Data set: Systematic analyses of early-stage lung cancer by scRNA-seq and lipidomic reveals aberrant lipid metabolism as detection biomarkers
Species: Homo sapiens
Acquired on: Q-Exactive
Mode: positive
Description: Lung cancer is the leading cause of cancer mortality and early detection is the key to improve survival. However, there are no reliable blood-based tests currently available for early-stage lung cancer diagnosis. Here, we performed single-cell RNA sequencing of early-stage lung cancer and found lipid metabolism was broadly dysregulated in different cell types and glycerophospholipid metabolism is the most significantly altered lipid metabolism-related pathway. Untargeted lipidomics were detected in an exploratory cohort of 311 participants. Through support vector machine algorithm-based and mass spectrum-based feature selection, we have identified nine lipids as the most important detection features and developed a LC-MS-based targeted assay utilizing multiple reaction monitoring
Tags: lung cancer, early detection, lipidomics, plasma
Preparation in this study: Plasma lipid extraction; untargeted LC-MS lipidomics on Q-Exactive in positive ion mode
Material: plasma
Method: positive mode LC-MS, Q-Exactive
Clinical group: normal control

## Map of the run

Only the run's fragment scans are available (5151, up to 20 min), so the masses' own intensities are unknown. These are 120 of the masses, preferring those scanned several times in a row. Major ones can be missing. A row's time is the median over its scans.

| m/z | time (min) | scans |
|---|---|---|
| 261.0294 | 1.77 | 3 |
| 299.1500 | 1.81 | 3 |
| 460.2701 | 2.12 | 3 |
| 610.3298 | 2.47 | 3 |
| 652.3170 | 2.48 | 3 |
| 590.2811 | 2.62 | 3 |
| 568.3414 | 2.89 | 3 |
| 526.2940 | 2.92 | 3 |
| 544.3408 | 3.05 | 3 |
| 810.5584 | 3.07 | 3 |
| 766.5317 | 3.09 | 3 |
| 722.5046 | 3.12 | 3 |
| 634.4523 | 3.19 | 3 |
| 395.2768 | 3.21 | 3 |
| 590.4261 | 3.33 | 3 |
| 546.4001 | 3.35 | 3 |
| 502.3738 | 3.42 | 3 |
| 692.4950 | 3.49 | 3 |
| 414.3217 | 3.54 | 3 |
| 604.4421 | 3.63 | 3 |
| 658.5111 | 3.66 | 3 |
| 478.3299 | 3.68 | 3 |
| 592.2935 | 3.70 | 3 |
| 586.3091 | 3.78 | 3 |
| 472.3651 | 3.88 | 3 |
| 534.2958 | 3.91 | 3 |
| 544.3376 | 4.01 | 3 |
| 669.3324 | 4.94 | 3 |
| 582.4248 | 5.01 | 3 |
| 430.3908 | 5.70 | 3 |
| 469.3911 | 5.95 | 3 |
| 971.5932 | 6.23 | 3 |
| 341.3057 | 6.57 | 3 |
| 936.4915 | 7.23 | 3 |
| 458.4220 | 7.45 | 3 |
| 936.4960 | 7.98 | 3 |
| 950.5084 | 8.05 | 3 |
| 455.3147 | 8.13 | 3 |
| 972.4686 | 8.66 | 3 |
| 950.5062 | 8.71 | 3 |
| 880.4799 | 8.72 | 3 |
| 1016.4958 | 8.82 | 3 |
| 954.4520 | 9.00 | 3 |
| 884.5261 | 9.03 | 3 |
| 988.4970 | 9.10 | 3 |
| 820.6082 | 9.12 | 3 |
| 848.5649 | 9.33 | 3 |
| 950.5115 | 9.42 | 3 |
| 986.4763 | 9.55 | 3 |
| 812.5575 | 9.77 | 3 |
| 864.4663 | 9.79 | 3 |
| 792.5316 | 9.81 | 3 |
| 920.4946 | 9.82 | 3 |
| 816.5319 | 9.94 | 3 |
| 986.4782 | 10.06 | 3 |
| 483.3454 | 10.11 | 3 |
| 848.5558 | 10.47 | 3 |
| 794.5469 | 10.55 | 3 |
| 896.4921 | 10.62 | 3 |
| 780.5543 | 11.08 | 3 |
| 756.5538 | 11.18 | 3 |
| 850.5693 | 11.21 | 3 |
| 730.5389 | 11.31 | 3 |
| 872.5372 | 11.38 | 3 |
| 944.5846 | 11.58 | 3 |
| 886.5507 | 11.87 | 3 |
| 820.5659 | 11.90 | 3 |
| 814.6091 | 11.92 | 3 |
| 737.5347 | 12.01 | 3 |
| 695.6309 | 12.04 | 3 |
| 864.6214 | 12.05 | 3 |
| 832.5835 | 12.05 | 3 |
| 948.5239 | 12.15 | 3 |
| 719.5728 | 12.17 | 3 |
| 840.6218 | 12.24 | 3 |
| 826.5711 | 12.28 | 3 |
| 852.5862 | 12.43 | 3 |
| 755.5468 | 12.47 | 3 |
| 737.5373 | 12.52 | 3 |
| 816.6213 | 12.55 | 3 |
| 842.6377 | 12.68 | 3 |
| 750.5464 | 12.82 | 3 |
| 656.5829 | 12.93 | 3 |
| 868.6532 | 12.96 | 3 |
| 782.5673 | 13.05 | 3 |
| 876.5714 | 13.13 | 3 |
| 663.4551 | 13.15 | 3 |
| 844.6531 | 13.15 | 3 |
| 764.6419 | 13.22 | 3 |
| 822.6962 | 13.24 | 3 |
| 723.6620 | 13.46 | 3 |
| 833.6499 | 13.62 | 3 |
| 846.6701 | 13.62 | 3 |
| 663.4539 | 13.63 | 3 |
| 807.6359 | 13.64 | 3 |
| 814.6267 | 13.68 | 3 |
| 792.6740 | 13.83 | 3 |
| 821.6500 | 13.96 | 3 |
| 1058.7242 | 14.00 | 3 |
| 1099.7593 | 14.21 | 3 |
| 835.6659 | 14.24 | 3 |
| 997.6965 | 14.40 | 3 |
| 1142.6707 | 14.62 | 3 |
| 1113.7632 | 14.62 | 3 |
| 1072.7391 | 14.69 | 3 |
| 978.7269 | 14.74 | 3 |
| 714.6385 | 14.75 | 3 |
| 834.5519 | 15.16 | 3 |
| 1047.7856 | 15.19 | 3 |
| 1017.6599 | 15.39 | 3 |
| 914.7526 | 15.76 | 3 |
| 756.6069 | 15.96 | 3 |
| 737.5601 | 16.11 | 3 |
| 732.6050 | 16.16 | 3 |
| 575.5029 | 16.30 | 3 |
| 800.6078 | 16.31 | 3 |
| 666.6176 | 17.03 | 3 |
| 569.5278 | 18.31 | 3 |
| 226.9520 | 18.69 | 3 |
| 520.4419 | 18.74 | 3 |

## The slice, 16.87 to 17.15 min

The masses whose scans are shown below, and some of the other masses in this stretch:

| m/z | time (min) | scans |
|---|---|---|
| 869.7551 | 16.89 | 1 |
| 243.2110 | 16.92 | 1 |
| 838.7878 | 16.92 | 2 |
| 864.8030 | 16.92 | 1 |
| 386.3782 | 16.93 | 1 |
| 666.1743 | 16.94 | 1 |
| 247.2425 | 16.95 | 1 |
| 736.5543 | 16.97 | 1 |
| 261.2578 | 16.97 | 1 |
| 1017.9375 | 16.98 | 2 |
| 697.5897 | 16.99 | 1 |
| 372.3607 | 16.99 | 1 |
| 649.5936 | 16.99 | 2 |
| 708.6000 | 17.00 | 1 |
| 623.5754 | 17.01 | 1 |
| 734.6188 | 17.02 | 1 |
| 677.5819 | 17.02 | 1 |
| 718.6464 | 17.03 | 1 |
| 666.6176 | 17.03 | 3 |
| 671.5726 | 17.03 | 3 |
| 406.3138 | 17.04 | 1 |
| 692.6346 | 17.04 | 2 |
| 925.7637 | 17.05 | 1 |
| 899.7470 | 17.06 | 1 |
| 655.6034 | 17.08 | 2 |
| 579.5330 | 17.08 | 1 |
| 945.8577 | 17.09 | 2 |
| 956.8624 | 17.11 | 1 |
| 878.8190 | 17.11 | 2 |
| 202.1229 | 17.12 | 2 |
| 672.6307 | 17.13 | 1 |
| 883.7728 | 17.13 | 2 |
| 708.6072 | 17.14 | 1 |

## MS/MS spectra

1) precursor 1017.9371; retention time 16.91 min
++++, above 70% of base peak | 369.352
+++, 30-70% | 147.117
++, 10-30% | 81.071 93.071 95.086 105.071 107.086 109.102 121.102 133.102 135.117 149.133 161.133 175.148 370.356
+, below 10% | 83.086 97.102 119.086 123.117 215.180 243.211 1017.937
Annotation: Fragments with one fitting formula: 149.133 C11H17+, 147.117 C11H15+, 135.117 C10H15+, 133.102 C10H13+, 123.117 C9H15+, 121.102 C9H13+, 119.086 C9H11+, 109.102 C8H13+, 107.086 C8H11+, 105.071 C8H9+, 97.102 C7H13+, 95.086 C7H11+, 93.071 C7H9+, 83.086 C6H11+, 81.071 C6H9+. Formula: undetermined. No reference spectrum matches.

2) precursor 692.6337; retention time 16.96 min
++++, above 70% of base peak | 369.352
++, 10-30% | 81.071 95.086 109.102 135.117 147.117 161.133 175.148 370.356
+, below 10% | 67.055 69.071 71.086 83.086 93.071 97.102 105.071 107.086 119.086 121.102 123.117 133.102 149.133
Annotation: Lipid: CE 20:3 (C47H78O2, [M+NH4]+).
Fragment ions:
67.055 C5H7+
69.071 C5H9+
71.086 C5H11+
81.071 C6H9+
83.086 C6H11+
93.071 C7H9+
95.086 C7H11+
97.102 C7H13+
105.071 C8H9+
107.086 C8H11+
109.102 C8H13+
119.086 C9H11+
121.102 C9H13+
123.117 C9H15+
133.102 C10H13+
135.117 C10H15+
147.117 C11H15+
149.133 C11H17+
161.133 C12H17+
175.148 C13H19+
369.352 C27H45+

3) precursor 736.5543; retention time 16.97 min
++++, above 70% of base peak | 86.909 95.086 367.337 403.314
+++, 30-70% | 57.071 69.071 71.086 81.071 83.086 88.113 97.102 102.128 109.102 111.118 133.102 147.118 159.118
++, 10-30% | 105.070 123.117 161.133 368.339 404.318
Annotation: Fragments with one fitting formula: 159.118 C12H15+, 147.118 C11H15+, 133.102 C10H13+, 123.117 C9H15+, 111.118 C8H15+, 109.102 C8H13+, 105.070 C8H9+, 102.128 C6H16N+, 97.102 C7H13+, 95.086 C7H11+, 88.113 C5H14N+, 83.086 C6H11+, 81.071 C6H9+, 71.086 C5H11+, 69.071 C5H9+, 57.071 C4H9+. Formula candidates: C39H79NO9P+, score 0.13. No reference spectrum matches.

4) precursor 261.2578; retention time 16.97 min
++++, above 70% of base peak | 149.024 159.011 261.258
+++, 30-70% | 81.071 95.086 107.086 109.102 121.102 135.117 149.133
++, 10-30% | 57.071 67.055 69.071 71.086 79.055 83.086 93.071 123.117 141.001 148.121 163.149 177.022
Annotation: Ion formula probably C19H33+. (p = 0.76).
Fragment ions:
57.071 C4H9+
67.055 C5H7+
69.071 C5H9+
71.086 C5H11+
79.055 C6H7+
81.071 C6H9+
83.086 C6H11+
93.071 C7H9+
95.086 C7H11+
107.086 C8H11+
109.102 C8H13+
121.102 C9H13+
123.117 C9H15+
135.117 C10H15+
149.133 C11H17+
163.149 C12H19+ loss of C7H14
261.258 C19H33+ precursor

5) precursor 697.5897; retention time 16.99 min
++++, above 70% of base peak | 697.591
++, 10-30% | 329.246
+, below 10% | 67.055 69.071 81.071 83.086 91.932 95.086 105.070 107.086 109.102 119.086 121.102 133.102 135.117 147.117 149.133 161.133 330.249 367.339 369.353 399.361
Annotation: Elutes with scan 2, and the two masses fit one molecule, C47H78O2, as [M+NH4]+ there and [M+Na]+ here. The ion is then C47H78NaO2+.
Fragment ions:
67.055 C5H7+
69.071 C5H9+
81.071 C6H9+
83.086 C6H11+
95.086 C7H11+
105.070 C8H9+
107.086 C8H11+
109.102 C8H13+
119.086 C9H11+
121.102 C9H13+
133.102 C10H13+
135.117 C10H15+
147.117 C11H15+
149.133 C11H17+
161.133 C12H17+
329.246 C20H34NaO2+
367.339 C27H43+
399.361 C26H48NaO+
697.591 C47H78NaO2+ precursor

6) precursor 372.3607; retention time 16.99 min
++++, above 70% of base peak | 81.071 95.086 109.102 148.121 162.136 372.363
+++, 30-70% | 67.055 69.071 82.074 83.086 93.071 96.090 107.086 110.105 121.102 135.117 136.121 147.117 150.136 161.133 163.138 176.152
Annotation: Fragments with one fitting formula: 161.133 C12H17+, 147.117 C11H15+, 135.117 C10H15+, 121.102 C9H13+, 109.102 C8H13+, 107.086 C8H11+, 95.086 C7H11+, 93.071 C7H9+, 83.086 C6H11+, 81.071 C6H9+, 69.071 C5H9+, 67.055 C5H7+. Formula: undetermined. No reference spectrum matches.

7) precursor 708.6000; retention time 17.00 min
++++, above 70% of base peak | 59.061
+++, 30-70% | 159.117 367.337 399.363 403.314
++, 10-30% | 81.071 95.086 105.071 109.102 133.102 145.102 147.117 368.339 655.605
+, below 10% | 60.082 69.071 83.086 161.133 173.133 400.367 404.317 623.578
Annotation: Ion formula probably C44H83ClNO3+. (p = 0.86).
Fragment ions:
69.071 C5H9+
81.071 C6H9+
83.086 C6H11+
95.086 C7H11+
105.071 C8H9+
109.102 C8H13+
133.102 C10H13+
145.102 C11H13+
147.117 C11H15+
159.117 C12H15+
161.133 C12H17+
173.133 C13H17+
367.337 C27H43+

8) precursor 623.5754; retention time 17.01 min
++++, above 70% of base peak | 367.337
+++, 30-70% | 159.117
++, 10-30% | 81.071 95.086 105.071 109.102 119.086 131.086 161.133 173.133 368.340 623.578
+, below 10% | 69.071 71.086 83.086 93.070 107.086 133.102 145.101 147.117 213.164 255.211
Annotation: Ion formula probably C43H75O2+. (p = 0.76). Class: Steroids and steroid derivatives.
Structure candidates, most likely first:
CCCCCCCCCCCCCCCC(=O)OC1CCC2(C)C(=CC=C3C2CCC2(C)C3CCC2C(C)CCCC(C)C)C1 as [M+H]+, p=17%
CCCCCCCCCCCCCCCC(=O)OC1CCC2(C)C3CCC4(C)C(C(C)CCCC(C)C)CCC4C3CC3OC32C1 as [M+H-H2O]+, p=4%
not listed, p=79%
Fragment ions:
69.071 C5H9+
71.086 C5H11+
81.071 C6H9+
83.086 C6H11+
93.070 C7H9+
95.086 C7H11+
105.071 C8H9+
107.086 C8H11+
109.102 C8H13+
119.086 C9H11+
131.086 C10H11+
133.102 C10H13+
145.101 C11H13+
147.117 C11H15+
159.117 C12H15+
161.133 C12H17+
173.133 C13H17+
213.164 C16H21+
255.211 C19H27+
367.337 C27H43+
623.578 C43H75O2+ precursor

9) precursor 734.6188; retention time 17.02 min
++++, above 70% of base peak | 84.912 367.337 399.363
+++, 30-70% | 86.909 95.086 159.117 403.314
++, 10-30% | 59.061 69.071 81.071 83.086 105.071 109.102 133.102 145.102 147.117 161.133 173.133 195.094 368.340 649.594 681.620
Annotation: Fragments with one fitting formula: 159.117 C12H15+, 147.117 C11H15+, 145.102 C11H13+, 133.102 C10H13+, 109.102 C8H13+, 105.071 C8H9+, 95.086 C7H11+, 83.086 C6H11+, 81.071 C6H9+, 69.071 C5H9+, 59.061 C2H7N2+. Formula: undetermined. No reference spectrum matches.

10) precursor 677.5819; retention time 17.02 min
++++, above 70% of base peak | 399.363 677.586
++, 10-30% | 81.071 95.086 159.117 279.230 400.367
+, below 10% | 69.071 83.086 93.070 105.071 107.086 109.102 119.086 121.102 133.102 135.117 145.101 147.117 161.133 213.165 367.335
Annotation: Ion formula probably C44H78NaO3+. (p = 0.64).
Fragment ions:
69.071 C5H9+
81.071 C6H9+
95.086 C7H11+
105.071 C8H9+
107.086 C8H11+
109.102 C8H13+
133.102 C10H13+
145.101 C11H13+
147.117 C11H15+
159.117 C12H15+
161.133 C12H17+
279.230 C16H32NaO2+
677.586 C44H78NaO3+ precursor

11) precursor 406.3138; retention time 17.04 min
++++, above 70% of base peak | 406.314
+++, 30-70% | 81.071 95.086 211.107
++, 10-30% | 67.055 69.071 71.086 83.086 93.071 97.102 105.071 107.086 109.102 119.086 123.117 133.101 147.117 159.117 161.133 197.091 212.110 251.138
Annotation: Fragments with one fitting formula: 161.133 C12H17+, 147.117 C11H15+, 133.101 C10H13+, 123.117 C9H15+, 119.086 C9H11+, 109.102 C8H13+, 107.086 C8H11+, 105.071 C8H9+, 97.102 C7H13+, 95.086 C7H11+, 93.071 C7H9+, 83.086 C6H11+, 81.071 C6H9+, 71.086 C5H11+, 69.071 C5H9+, 67.055 C5H7+. Formula candidates: C21H44NO6+, score 0.24. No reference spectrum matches.

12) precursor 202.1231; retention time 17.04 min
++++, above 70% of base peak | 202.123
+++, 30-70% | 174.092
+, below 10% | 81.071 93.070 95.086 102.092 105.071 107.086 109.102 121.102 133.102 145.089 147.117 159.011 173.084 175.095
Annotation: Ion C13H16NO+, likely [M+H]+ of C13H15NO; structure open. (p = 0.84). Class: Quinolines and derivatives.
Structure candidates for C13H15NO [M+H]+, most likely first:
6-ethoxy-2,4-dimethylquinoline, CCOc1ccc2nc(C)cc(C)c2c1, p=45%
not listed, p=55%
Fragment ions:
95.086 C7H11+
107.086 C8H11+ loss of C5H5NO
147.117 C11H15+ loss of C2HNO
174.092 C11H12NO+ loss of C2H4
202.123 C13H16NO+ precursor

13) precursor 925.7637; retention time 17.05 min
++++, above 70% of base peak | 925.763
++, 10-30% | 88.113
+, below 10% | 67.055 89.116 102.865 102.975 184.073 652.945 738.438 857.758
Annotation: The ion is C57H106KO6+. Another ion of the same compound would help confirm this.

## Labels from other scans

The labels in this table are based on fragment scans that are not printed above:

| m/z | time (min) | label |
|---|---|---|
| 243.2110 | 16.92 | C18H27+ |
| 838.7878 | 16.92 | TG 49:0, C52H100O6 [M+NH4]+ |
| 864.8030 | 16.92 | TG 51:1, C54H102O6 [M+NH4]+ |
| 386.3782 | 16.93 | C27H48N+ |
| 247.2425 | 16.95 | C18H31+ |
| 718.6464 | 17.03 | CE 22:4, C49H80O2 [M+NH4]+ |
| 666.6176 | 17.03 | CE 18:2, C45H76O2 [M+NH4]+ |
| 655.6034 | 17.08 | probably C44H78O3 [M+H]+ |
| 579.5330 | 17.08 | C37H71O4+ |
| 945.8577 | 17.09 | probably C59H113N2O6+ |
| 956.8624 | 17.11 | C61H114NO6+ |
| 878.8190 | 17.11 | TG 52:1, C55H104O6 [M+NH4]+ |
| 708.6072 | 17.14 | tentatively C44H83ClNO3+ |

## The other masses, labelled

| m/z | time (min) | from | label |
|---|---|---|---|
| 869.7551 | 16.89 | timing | probably [M+Na]+ of the molecule that gives 864.8030 (TG 51:1) |
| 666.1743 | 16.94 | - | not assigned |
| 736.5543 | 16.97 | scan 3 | not assigned |
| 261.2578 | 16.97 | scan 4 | tentatively C19H33+ |
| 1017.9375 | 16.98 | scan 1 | not assigned |
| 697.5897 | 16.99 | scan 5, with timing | probably [M+Na]+ of the molecule that gives 692.6346 (CE 20:3) |
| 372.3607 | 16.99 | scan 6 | not assigned |
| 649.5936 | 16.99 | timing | probably [M+H]+ of the molecule that gives 666.6176 (CE 18:2) |
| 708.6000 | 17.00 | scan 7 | tentatively C44H83ClNO3+ |
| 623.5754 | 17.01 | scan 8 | tentatively C43H75O2+ |
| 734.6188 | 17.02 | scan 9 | not assigned |
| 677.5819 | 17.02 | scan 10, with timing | probably [M+Na]+ of the molecule that gives 655.6034 (C44H78O3) |
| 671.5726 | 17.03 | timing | probably [M+Na]+ of the molecule that gives 666.6176 (CE 18:2) |
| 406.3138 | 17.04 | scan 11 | not assigned |
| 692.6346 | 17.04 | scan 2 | CE 20:3, C47H78O2 [M+NH4]+ |
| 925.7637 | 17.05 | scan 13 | probably C57H106KO6+ |
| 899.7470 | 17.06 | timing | probably [M+K]+ of the molecule that gives 878.8190 (TG 52:1) |
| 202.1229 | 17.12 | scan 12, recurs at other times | probably C13H15NO [M+H]+ (perhaps background, or a peak's tail) |
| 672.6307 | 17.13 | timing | probably [M+NH4]+ of the molecule that gives 655.6034 (C44H78O3) |
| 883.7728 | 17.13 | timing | probably [M+Na]+ of the molecule that gives 878.8190 (TG 52:1) |

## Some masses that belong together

- At 16.92 min, 2 masses probably come from one molecule, TG 51:1 (C54H102O6): 864.8030 [M+NH4]+ and 869.7551 [M+Na]+.
- At 17.03 min, 3 masses probably come from one molecule, CE 18:2 (C45H76O2): 666.6176 [M+NH4]+, 649.5936 [M+H]+ and 671.5726 [M+Na]+.
- At 17.04 min, 2 masses probably come from one molecule, CE 20:3 (C47H78O2): 692.6346 [M+NH4]+ and 697.5897 [M+Na]+.
- At 17.08 min, 3 masses probably come from one molecule, C44H78O3: 655.6034 [M+H]+, 677.5819 [M+Na]+ and 672.6307 [M+NH4]+.
- At 17.11 min, 3 masses probably come from one molecule, TG 52:1 (C55H104O6): 878.8190 [M+NH4]+, 883.7728 [M+Na]+ and 899.7470 [M+K]+.